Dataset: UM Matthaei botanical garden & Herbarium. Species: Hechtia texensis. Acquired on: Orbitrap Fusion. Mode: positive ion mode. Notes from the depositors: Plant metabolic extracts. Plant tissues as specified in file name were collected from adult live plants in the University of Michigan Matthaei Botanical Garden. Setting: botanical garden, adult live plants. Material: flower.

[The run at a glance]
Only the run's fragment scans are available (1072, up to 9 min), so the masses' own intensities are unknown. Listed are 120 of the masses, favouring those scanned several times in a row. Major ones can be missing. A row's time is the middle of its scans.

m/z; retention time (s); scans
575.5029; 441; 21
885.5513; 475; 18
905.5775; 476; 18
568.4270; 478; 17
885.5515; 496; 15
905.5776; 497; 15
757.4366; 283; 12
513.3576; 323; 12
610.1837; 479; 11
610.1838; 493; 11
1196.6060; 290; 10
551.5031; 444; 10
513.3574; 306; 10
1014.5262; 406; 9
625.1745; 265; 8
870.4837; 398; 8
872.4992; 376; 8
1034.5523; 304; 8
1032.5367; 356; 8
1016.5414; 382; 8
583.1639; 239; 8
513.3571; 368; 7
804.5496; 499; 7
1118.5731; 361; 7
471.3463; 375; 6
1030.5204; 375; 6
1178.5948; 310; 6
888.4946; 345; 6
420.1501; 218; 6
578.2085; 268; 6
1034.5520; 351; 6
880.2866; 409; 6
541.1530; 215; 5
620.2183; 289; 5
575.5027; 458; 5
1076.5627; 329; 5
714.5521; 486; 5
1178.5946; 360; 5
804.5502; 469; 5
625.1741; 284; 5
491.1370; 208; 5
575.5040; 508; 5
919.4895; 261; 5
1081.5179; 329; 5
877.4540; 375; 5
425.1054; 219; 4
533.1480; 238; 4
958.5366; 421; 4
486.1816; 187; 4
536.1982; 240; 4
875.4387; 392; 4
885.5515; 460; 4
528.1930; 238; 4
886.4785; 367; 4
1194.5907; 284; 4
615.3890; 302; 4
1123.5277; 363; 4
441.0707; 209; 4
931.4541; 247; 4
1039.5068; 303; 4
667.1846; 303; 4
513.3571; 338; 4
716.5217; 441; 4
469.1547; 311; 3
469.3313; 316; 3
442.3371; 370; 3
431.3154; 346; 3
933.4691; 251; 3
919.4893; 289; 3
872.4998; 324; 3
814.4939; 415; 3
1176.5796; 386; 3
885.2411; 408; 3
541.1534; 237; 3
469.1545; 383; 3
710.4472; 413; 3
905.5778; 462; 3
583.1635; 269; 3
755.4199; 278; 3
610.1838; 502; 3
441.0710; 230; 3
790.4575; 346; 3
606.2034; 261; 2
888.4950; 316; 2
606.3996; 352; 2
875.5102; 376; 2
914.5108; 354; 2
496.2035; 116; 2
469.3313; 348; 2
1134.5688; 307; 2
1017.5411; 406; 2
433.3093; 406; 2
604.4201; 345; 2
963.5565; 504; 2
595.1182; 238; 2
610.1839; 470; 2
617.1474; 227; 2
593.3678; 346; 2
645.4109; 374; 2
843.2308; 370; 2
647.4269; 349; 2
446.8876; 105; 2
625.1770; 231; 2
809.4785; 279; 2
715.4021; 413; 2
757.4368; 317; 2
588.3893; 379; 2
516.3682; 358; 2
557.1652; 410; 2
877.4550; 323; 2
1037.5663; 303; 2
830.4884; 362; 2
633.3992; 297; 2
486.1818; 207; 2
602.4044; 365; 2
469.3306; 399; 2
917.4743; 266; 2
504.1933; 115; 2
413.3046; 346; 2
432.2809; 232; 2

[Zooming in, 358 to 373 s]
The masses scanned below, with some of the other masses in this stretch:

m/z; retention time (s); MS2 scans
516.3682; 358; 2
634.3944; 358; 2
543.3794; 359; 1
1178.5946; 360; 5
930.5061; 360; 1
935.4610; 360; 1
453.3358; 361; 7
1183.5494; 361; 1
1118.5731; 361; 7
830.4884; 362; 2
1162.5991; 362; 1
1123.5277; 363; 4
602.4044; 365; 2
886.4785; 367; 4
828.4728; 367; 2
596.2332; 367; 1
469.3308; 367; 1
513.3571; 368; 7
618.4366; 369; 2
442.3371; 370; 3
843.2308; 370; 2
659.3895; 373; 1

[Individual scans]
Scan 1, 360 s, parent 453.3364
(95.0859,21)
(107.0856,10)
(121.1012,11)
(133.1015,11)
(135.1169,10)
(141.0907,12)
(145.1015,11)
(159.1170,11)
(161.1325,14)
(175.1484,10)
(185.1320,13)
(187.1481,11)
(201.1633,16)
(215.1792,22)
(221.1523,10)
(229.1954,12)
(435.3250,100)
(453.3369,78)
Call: Composition C30H45O3+; not identified further.
Assigned peaks:
- 453.3369 = C30H45O3+ precursor
- 435.3250 = C30H43O2+ (H2O lost)
- 229.1954 = C17H25+
- 215.1792 = C16H23+
- 201.1633 = C15H21+
- 187.1481 = C14H19+
- 185.1320 = C14H17+
- 175.1484 = C13H19+
- 161.1325 = C12H17+
- 159.1170 = C12H15+
- 145.1015 = C11H13+
- 141.0907 = C8H13O2+
- 135.1169 = C10H15+
- 133.1015 = C10H13+
- 121.1012 = C9H13+
- 107.0856 = C8H11+
- 95.0859 = C7H11+

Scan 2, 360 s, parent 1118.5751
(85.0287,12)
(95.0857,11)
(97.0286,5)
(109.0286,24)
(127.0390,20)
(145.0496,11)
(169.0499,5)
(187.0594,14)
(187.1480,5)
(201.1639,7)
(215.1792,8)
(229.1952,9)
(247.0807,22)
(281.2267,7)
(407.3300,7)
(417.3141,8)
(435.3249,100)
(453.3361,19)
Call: C54H88NO23+; most likely C54H84O23 as [M+NH4]+. No structure assigned.
Assigned peaks:
- 453.3361 = C30H45O3+
- 435.3249 = C30H43O2+
- 417.3141 = C30H41O+
- 407.3300 = C29H43O+
- 281.2267 = C21H29+
- 247.0807 = C10H15O7+
- 229.1952 = C17H25+
- 215.1792 = C16H23+
- 201.1639 = C15H21+
- 187.1480 = C14H19+
- 187.0594 = C8H11O5+
- 169.0499 = C8H9O4+
- 145.0496 = C6H9O4+
- 109.0286 = C6H5O2+
- 97.0286 = C5H5O2+
- 95.0857 = C7H11+
- 85.0287 = C4H5O2+

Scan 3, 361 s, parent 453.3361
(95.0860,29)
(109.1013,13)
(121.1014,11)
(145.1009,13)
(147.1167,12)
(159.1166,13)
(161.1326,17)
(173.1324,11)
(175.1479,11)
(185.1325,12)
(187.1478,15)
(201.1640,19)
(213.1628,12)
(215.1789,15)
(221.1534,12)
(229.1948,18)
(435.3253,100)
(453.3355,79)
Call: Composition C30H45O3+; not identified further.
Assigned peaks:
- 453.3355 = C30H45O3+ precursor
- 435.3253 = C30H43O2+ (H2O lost)
- 229.1948 = C17H25+
- 221.1534 = C14H21O2+
- 215.1789 = C16H23+
- 201.1640 = C15H21+
- 187.1478 = C14H19+
- 185.1325 = C14H17+
- 175.1479 = C13H19+
- 173.1324 = C13H17+
- 161.1326 = C12H17+
- 159.1166 = C12H15+
- 147.1167 = C11H15+
- 145.1009 = C11H13+
- 121.1014 = C9H13+
- 109.1013 = C8H13+
- 95.0860 = C7H11+

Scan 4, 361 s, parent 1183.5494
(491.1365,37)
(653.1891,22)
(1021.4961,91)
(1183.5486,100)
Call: C56H88NaO25+; most likely C56H88O25 as [M+Na]+. No structure assigned. This ion alone may not settle the call.
Assigned peaks:
- 1183.5486 = C56H88NaO25+ precursor
- 1021.4961 = C50H78NaO20+

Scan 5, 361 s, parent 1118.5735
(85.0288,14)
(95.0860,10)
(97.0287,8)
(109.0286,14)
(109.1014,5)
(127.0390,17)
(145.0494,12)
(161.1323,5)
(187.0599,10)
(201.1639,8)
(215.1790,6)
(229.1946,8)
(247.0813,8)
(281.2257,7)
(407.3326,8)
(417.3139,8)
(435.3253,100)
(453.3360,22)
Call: C54H88NO23+; most likely C54H84O23 as [M+NH4]+. No structure assigned.
Assigned peaks:
- 453.3360 = C30H45O3+
- 435.3253 = C30H43O2+
- 417.3139 = C30H41O+
- 407.3326 = C29H43O+
- 281.2257 = C21H29+
- 247.0813 = C10H15O7+
- 229.1946 = C17H25+
- 215.1790 = C16H23+
- 201.1639 = C15H21+
- 187.0599 = C8H11O5+
- 161.1323 = C12H17+
- 145.0494 = C6H9O4+
- 109.1014 = C8H13+
- 109.0286 = C6H5O2+
- 97.0287 = C5H5O2+
- 95.0860 = C7H11+
- 85.0288 = C4H5O2+

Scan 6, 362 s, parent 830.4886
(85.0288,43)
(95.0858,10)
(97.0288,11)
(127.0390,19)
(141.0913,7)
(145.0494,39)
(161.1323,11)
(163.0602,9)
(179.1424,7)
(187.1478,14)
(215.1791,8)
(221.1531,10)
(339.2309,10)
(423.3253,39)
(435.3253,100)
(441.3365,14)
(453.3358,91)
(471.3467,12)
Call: C42H72NO15+; most likely C42H68O15 as [M+NH4]+. No structure assigned.
Assigned peaks:
- 471.3467 = C30H47O4+
- 453.3358 = C30H45O3+
- 441.3365 = C29H45O3+
- 435.3253 = C30H43O2+
- 423.3253 = C29H43O2+
- 339.2309 = C23H31O2+
- 221.1531 = C14H21O2+
- 215.1791 = C16H23+
- 187.1478 = C14H19+
- 179.1424 = C12H19O+
- 163.0602 = C6H11O5+
- 161.1323 = C12H17+
- 145.0494 = C6H9O4+
- 141.0913 = C8H13O2+
- 97.0288 = C5H5O2+
- 95.0858 = C7H11+
- 85.0288 = C4H5O2+

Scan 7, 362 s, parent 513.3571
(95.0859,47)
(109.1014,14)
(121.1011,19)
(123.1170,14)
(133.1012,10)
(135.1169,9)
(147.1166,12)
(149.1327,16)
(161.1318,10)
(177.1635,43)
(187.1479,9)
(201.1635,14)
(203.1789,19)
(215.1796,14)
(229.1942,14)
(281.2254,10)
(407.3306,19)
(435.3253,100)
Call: Composition C32H49O5+; not identified further.
Assigned peaks:
- 435.3253 = C30H43O2+ (C2H6O3 lost)
- 407.3306 = C29H43O+
- 281.2254 = C21H29+
- 229.1942 = C17H25+
- 215.1796 = C16H23+
- 203.1789 = C15H23+
- 201.1635 = C15H21+
- 187.1479 = C14H19+
- 177.1635 = C13H21+
- 161.1318 = C12H17+
- 149.1327 = C11H17+
- 147.1166 = C11H15+
- 135.1169 = C10H15+
- 133.1012 = C10H13+
- 123.1170 = C9H15+
- 121.1011 = C9H13+
- 109.1014 = C8H13+
- 95.0859 = C7H11+

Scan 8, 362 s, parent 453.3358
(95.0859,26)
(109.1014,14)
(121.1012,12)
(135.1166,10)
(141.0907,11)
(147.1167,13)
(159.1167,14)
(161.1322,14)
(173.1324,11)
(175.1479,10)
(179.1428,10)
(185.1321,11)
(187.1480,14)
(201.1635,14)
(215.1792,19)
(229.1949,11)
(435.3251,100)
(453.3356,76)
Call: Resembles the [M+H-H2O]+ spectrum of Maslinic acid (CC1(C)CCC2(C(=O)O)CCC3(C)C(=CCC4C5(C)CC(O)C(O)C(C)(C)C5CCC43C)C2C1, m/z 455.3520); the precursor differs by -H2. 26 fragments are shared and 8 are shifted. Ion formula C30H45O3+. The formula is firmer than the structure.
Assigned peaks:
- 453.3356 = C30H45O3+ precursor
- 435.3251 = C30H43O2+ (H2O lost)
- 229.1949 = C17H25+
- 215.1792 = C16H23+
- 201.1635 = C15H21+
- 187.1480 = C14H19+
- 185.1321 = C14H17+
- 175.1479 = C13H19+
- 173.1324 = C13H17+
- 161.1322 = C12H17+
- 159.1167 = C12H15+
- 147.1167 = C11H15+
- 135.1166 = C10H15+
- 121.1012 = C9H13+
- 109.1014 = C8H13+
- 95.0859 = C7H11+

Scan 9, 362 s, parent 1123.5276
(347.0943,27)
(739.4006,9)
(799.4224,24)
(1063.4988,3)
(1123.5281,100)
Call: Appears at about the same time as scan 2, and together they fit one molecule, C54H84O23, as [M+NH4]+ there and [M+Na]+ here. So this ion is probably C54H84NaO23+.
Assigned peaks:
- 1123.5281 = C54H84NaO23+ precursor
- 799.4224 = C42H64NaO13+
- 739.4006 = C40H60NaO11+
- 347.0943 = C12H20NaO10+

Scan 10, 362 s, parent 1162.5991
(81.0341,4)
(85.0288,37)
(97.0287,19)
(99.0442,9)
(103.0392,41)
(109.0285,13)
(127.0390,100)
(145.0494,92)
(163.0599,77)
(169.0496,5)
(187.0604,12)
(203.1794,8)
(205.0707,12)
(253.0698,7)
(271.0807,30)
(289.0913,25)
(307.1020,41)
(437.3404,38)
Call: C56H92NO24+; most likely C56H88O24 as [M+NH4]+. No structure assigned. Likely class: Prenol lipids.
Assigned peaks:
- 437.3404 = C30H45O2+
- 307.1020 = C12H19O9+
- 289.0913 = C12H17O8+
- 271.0807 = C12H15O7+
- 253.0698 = C12H13O6+
- 205.0707 = C8H13O6+
- 203.1794 = C15H23+
- 187.0604 = C8H11O5+
- 169.0496 = C8H9O4+
- 163.0599 = C6H11O5+
- 145.0494 = C6H9O4+
- 109.0285 = C6H5O2+
- 103.0392 = C4H7O3+
- 99.0442 = C5H7O2+
- 97.0287 = C5H5O2+
- 85.0288 = C4H5O2+
- 81.0341 = C5H5O+

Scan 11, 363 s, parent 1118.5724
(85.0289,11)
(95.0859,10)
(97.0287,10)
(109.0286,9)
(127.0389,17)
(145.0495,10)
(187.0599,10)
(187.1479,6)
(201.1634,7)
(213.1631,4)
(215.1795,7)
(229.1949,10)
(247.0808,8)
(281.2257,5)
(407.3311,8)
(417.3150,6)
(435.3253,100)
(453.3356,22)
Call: C54H88NO23+; most likely C54H84O23 as [M+NH4]+. No structure assigned.
Assigned peaks:
- 453.3356 = C30H45O3+
- 435.3253 = C30H43O2+
- 417.3150 = C30H41O+
- 407.3311 = C29H43O+
- 281.2257 = C21H29+
- 247.0808 = C10H15O7+
- 229.1949 = C17H25+
- 215.1795 = C16H23+
- 213.1631 = C16H21+
- 201.1634 = C15H21+
- 187.1479 = C14H19+
- 187.0599 = C8H11O5+
- 145.0495 = C6H9O4+
- 109.0286 = C6H5O2+
- 97.0287 = C5H5O2+
- 95.0859 = C7H11+
- 85.0289 = C4H5O2+

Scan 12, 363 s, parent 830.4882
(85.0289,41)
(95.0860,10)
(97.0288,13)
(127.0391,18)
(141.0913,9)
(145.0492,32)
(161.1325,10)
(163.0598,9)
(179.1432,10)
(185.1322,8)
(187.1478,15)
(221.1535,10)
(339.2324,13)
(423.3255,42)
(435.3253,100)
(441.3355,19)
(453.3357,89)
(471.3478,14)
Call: C42H72NO15+; most likely C42H68O15 as [M+NH4]+. No structure assigned.
Assigned peaks:
- 471.3478 = C30H47O4+
- 453.3357 = C30H45O3+
- 441.3355 = C29H45O3+
- 435.3253 = C30H43O2+
- 423.3255 = C29H43O2+
- 339.2324 = C23H31O2+
- 221.1535 = C14H21O2+
- 187.1478 = C14H19+
- 185.1322 = C14H17+
- 179.1432 = C12H19O+
- 163.0598 = C6H11O5+
- 161.1325 = C12H17+
- 145.0492 = C6H9O4+
- 141.0913 = C8H13O2+
- 97.0288 = C5H5O2+
- 95.0860 = C7H11+
- 85.0289 = C4H5O2+

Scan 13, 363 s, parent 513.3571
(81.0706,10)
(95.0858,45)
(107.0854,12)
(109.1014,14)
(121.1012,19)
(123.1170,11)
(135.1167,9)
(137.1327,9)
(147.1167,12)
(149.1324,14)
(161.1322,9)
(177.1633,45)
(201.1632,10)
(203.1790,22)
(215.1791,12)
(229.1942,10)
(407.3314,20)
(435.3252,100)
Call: Composition C32H49O5+; not identified further.
Assigned peaks:
- 435.3252 = C30H43O2+ (C2H6O3 lost)
- 407.3314 = C29H43O+
- 229.1942 = C17H25+
- 215.1791 = C16H23+
- 203.1790 = C15H23+
- 201.1632 = C15H21+
- 177.1633 = C13H21+
- 161.1322 = C12H17+
- 149.1324 = C11H17+
- 147.1167 = C11H15+
- 137.1327 = C10H17+
- 135.1167 = C10H15+
- 123.1170 = C9H15+
- 121.1012 = C9H13+
- 109.1014 = C8H13+
- 107.0854 = C8H11+
- 95.0858 = C7H11+
- 81.0706 = C6H9+

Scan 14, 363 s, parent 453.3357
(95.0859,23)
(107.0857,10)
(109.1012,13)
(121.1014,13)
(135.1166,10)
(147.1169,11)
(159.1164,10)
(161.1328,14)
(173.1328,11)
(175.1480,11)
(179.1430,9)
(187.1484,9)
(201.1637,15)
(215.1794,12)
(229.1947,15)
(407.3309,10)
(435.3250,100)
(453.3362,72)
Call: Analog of Betulonic acid (C=C(C)C1CCC2(C(=O)O)CCC3(C)C(CCC4C5(C)CCC(=O)C(C)(C)C5CCC43C)C12); mass difference -2.0157, -H2. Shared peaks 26, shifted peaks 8. Ion C30H45O3+, neutral C30H44O3. The link is tentative.
Assigned peaks:
- 453.3362 = C30H45O3+ precursor
- 435.3250 = C30H43O2+ (H2O lost)
- 407.3309 = C29H43O+ (CH2O2 lost)
- 215.1794 = C16H23+
- 201.1637 = C15H21+
- 187.1484 = C14H19+
- 175.1480 = C13H19+
- 173.1328 = C13H17+
- 161.1328 = C12H17+
- 159.1164 = C12H15+
- 147.1169 = C11H15+
- 135.1166 = C10H15+
- 121.1014 = C9H13+
- 109.1012 = C8H13+
- 107.0857 = C8H11+
- 95.0859 = C7H11+

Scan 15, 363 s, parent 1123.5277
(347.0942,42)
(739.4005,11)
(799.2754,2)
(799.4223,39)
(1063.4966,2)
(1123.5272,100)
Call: Appears at about the same time as scan 2, and together they fit one molecule, C54H84O23, as [M+NH4]+ there and [M+Na]+ here. So this ion is probably C54H84NaO23+.
Assigned peaks:
- 1123.5272 = C54H84NaO23+ precursor
- 799.4223 = C42H64NaO13+
- 347.0942 = C12H20NaO10+

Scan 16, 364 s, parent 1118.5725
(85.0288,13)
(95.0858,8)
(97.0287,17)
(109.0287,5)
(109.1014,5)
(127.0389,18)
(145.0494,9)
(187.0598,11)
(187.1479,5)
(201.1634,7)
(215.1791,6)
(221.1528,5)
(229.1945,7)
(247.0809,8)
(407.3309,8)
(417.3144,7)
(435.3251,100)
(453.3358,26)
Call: C54H88NO23+; most likely C54H84O23 as [M+NH4]+. No structure assigned.
Assigned peaks:
- 453.3358 = C30H45O3+
- 435.3251 = C30H43O2+
- 417.3144 = C30H41O+
- 407.3309 = C29H43O+
- 247.0809 = C10H15O7+
- 229.1945 = C17H25+
- 221.1528 = C14H21O2+
- 215.1791 = C16H23+
- 201.1634 = C15H21+
- 187.1479 = C14H19+
- 187.0598 = C8H11O5+
- 145.0494 = C6H9O4+
- 109.1014 = C8H13+
- 109.0287 = C6H5O2+
- 97.0287 = C5H5O2+
- 95.0858 = C7H11+
- 85.0288 = C4H5O2+

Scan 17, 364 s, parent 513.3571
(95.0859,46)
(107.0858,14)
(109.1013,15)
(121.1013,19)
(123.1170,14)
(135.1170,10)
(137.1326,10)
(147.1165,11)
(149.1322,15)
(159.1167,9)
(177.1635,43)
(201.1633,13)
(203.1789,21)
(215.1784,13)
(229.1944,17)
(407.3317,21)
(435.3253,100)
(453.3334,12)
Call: Composition C32H49O5+; not identified further.
Assigned peaks:
- 435.3253 = C30H43O2+ (C2H6O3 lost)
- 407.3317 = C29H43O+
- 229.1944 = C17H25+
- 203.1789 = C15H23+
- 201.1633 = C15H21+
- 177.1635 = C13H21+
- 159.1167 = C12H15+
- 149.1322 = C11H17+
- 147.1165 = C11H15+
- 137.1326 = C10H17+
- 135.1170 = C10H15+
- 123.1170 = C9H15+
- 121.1013 = C9H13+
- 109.1013 = C8H13+
- 107.0858 = C8H11+
- 95.0859 = C7H11+

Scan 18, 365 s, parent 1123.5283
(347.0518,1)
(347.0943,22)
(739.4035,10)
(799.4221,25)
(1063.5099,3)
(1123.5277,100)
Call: Appears at about the same time as scan 2, and the two masses fit one molecule, C54H84O23, as [M+NH4]+ there and [M+Na]+ here. That would make the ion C54H84NaO23+.
Assigned peaks:
- 1123.5277 = C54H84NaO23+ precursor
- 1063.5099 = C52H80NaO21+ (C2H4O2 lost)
- 799.4221 = C42H64NaO13+
- 347.0943 = C12H20NaO10+
- 347.0518 = C18H12NaO6+

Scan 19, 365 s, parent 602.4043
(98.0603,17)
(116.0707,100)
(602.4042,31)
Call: Ion formula probably C35H56NO7+.
Assigned peaks:
- 602.4042 = C35H56NO7+ precursor
- 116.0707 = C5H10NO2+
- 98.0603 = C5H8NO+

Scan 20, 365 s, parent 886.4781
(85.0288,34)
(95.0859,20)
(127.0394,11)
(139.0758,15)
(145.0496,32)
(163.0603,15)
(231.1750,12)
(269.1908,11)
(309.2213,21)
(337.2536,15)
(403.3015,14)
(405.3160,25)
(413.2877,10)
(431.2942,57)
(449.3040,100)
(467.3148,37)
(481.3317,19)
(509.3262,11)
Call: C44H72NO17+; most likely C44H68O17 as [M+NH4]+. No structure assigned.
Assigned peaks:
- 509.3262 = C32H45O5+
- 481.3317 = C31H45O4+
- 467.3148 = C30H43O4+
- 449.3040 = C30H41O3+
- 431.2942 = C30H39O2+
- 405.3160 = C29H41O+
- 403.3015 = C29H39O+
- 337.2536 = C24H33O+
- 309.2213 = C22H29O+
- 269.1908 = C19H25O+
- 231.1750 = C16H23O+
- 163.0603 = C6H11O5+
- 145.0496 = C6H9O4+
- 139.0758 = C8H11O2+
- 95.0859 = C7H11+
- 85.0288 = C4H5O2+

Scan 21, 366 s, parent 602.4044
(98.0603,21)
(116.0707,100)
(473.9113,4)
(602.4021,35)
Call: Ion formula probably C35H56NO7+.
Assigned peaks:
- 602.4021 = C35H56NO7+ precursor
- 116.0707 = C5H10NO2+
- 98.0603 = C5H8NO+

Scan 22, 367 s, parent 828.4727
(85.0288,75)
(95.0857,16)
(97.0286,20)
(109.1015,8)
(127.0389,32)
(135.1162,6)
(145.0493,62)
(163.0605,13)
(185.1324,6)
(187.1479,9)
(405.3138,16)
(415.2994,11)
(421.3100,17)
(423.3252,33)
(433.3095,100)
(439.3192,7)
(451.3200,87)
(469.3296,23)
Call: C42H70NO15+; most likely C42H66O15 as [M+NH4]+. No structure assigned.
Assigned peaks:
- 469.3296 = C30H45O4+
- 451.3200 = C30H43O3+
- 439.3192 = C29H43O3+
- 433.3095 = C30H41O2+
- 423.3252 = C29H43O2+
- 421.3100 = C29H41O2+
- 415.2994 = C30H39O+
- 405.3138 = C29H41O+
- 187.1479 = C14H19+
- 185.1324 = C14H17+
- 163.0605 = C6H11O5+
- 145.0493 = C6H9O4+
- 135.1162 = C10H15+
- 109.1015 = C8H13+
- 97.0286 = C5H5O2+
- 95.0857 = C7H11+
- 85.0288 = C4H5O2+

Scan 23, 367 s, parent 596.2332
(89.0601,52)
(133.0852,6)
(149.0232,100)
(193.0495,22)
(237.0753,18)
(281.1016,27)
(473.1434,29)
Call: C28H38NO13+; most likely C28H34O13 as [M+NH4]+. No structure assigned.
Assigned peaks:
- 281.1016 = C14H17O6+
- 237.0753 = C12H13O5+
- 193.0495 = C10H9O4+
- 149.0232 = C8H5O3+
- 133.0852 = C6H13O3+
- 89.0601 = C4H9O2+
Possible structures for C28H34O13 [M+NH4]+ (probability):
- O=C(OCCOCCO)c1ccccc1C(=O)OCCOCCOC(=O)c1ccccc1C(=O)OCCOCCO, p=27%
- something else, p=73%

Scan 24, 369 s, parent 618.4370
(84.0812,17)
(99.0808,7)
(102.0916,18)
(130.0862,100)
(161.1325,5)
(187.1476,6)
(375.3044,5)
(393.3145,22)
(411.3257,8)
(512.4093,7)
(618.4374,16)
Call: Ion formula probably C36H60NO7+.
Assigned peaks:
- 618.4374 = C36H60NO7+ precursor
- 512.4093 = C33H54NO3+
- 411.3257 = C28H43O2+
- 393.3145 = C28H41O+
- 187.1476 = C14H19+
- 161.1325 = C12H17+
- 130.0862 = C6H12NO2+
- 102.0916 = C5H12NO+
- 99.0808 = C6H11O+
- 84.0812 = C5H10N+

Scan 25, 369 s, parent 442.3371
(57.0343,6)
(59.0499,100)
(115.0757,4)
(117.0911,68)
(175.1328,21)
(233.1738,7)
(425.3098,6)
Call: Likely PPG (7), CC(O)COC(C)COC(C)COC(C)COC(C)COC(C)COC(C)CO (C21H44O8, [M+NH4]+). Likely class: Organooxygen compounds.
Assigned peaks:
- 425.3098 = C21H45O8+ (NH3 lost)
- 233.1738 = C12H25O4+
- 175.1328 = C9H19O3+
- 117.0911 = C6H13O2+
- 115.0757 = C6H11O2+
- 59.0499 = C3H7O+
- 57.0343 = C3H5O+
Possible structures for C21H44O8 [M+NH4]+ (probability):
- PPG (7), CC(O)COC(C)COC(C)COC(C)COC(C)COC(C)COC(C)CO, p=86%
- CC(O)COCC(C)OCC(C)OCC(C)OCC(C)OCC(C)OCC(C)O, p=3%
- something else, p=11%

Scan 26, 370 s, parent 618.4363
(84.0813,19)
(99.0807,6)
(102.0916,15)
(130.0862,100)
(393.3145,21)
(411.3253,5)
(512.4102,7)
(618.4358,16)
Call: Ion formula probably C36H60NO7+.
Assigned peaks:
- 618.4358 = C36H60NO7+ precursor
- 512.4102 = C33H54NO3+
- 411.3253 = C28H43O2+
- 393.3145 = C28H41O+
- 130.0862 = C6H12NO2+
- 102.0916 = C5H12NO+
- 99.0807 = C6H11O+
- 84.0813 = C5H10N+

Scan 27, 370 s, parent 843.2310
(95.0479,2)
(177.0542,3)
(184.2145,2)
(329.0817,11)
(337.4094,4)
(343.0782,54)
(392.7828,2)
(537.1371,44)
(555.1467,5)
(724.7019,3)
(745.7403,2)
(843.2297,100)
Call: Smiglaside C (Not validated), COc1cc(C=CC(=O)OCC2OC(CO)(OC3OC(COC(C)=O)C(OC(C)=O)C(O)C3OC(C)=O)C(OC(=O)C=Cc3ccc(O)c(OC)c3)C2O)ccc1O or a close isomer (C38H44O20, [M+Na]+). Likely class: Carboxylic acids and derivatives.
Assigned peaks:
- 843.2297 = C38H44NaO20+ precursor
- 555.1467 = C26H28NaO12+
- 343.0782 = C16H16NaO7+
- 329.0817 = C21H13O4+
- 177.0542 = C10H9O3+
Possible structures for C38H44O20 [M+Na]+ (probability):
- Smiglaside C (Not validated), COc1cc(C=CC(=O)OCC2OC(CO)(OC3OC(COC(C)=O)C(OC(C)=O)C(O)C3OC(C)=O)C(OC(=O)C=Cc3ccc(O)c(OC)c3)C2O)ccc1O, p=41%
- COc1cc(C=CC(=O)OCC2OC(COC(C)=O)(OC3OC(COC(C)=O)C(O)C(O)C3OC(C)=O)C(OC(=O)C=Cc3ccc(O)c(OC)c3)C2O)ccc1O, p=4%
- something else, p=55%

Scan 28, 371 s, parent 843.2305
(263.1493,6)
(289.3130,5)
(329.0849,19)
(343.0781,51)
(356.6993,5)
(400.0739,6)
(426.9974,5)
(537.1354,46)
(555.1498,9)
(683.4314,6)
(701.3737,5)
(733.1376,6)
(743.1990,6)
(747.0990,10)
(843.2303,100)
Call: C38H44NaO20+; most likely C38H44O20 as [M+Na]+. No structure assigned. Likely class: Carboxylic acids and derivatives.
Assigned peaks:
- 843.2303 = C38H44NaO20+ precursor
- 537.1354 = C26H26NaO11+
- 343.0781 = C16H16NaO7+
- 329.0849 = C12H18NaO9+
- 263.1493 = C12H23O6+
Possible structures for C38H44O20 [M+Na]+ (probability):
- Smiglaside C (Not validated), COc1cc(C=CC(=O)OCC2OC(CO)(OC3OC(COC(C)=O)C(OC(C)=O)C(O)C3OC(C)=O)C(OC(=O)C=Cc3ccc(O)c(OC)c3)C2O)ccc1O, p=23%
- COc1cc(C=CC(=O)OCC2OC(CO)(OC3OC(COC(C)=O)C(O)C(OC(C)=O)C3OC(C)=O)C(OC(=O)C=Cc3ccc(O)c(OC)c3)C2O)ccc1O (in silico), p=3%
- something else, p=74%

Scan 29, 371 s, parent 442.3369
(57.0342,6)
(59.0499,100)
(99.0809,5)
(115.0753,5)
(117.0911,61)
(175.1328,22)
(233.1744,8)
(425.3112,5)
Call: Likely PPG (7), CC(O)COC(C)COC(C)COC(C)COC(C)COC(C)COC(C)CO (C21H44O8, [M+NH4]+). Likely class: Organooxygen compounds.
Assigned peaks:
- 425.3112 = C21H45O8+ (NH3 lost)
- 233.1744 = C12H25O4+
- 175.1328 = C9H19O3+
- 117.0911 = C6H13O2+
- 115.0753 = C6H11O2+
- 99.0809 = C6H11O+
- 59.0499 = C3H7O+
- 57.0342 = C3H5O+
Possible structures for C21H44O8 [M+NH4]+ (probability):
- PPG (7), CC(O)COC(C)COC(C)COC(C)COC(C)COC(C)COC(C)CO, p=86%
- CC(O)COCC(C)OCC(C)OCC(C)OCC(C)OCC(C)OCC(C)O, p=3%
- something else, p=11%

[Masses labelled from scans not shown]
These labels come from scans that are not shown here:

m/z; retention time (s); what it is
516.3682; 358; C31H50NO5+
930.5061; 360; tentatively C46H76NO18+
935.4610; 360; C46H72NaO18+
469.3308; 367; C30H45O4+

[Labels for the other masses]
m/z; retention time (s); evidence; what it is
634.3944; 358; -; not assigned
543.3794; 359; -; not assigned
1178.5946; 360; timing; probably [M+NH4]+ of the molecule that gives 1183.5494 (C56H88O25)
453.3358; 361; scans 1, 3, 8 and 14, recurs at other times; C30H45O3+ (perhaps background, or a peak's tail)
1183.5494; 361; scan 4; probably C56H88O25 [M+Na]+
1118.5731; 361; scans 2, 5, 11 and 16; probably C54H84O23 [M+NH4]+
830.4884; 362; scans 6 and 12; probably C42H68O15 [M+NH4]+
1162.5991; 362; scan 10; probably C56H88O24 [M+NH4]+
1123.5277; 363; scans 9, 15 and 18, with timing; probably [M+Na]+ of the molecule that gives 1118.5731 (C54H84O23)
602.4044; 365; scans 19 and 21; tentatively C35H56NO7+
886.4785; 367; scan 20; probably C44H68O17 [M+NH4]+
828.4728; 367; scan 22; probably C42H66O15 [M+NH4]+
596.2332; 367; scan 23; probably C28H34O13 [M+NH4]+
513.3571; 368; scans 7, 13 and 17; C32H49O5+
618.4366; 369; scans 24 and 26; tentatively C36H60NO7+
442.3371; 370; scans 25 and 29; likely PPG (7), C21H44O8 [M+NH4]+, usually a lab contaminant
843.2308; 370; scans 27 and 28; Smiglaside C (Not validated) or an isomer, C38H44O20 [M+Na]+
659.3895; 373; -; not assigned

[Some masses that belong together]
- At 361 s, 2 masses probably come from one molecule, C56H88O25: 1183.5494 [M+Na]+ and 1178.5946 [M+NH4]+.
- At 361 s, 2 masses probably come from one molecule, C54H84O23: 1118.5731 [M+NH4]+ and 1123.5277 [M+Na]+.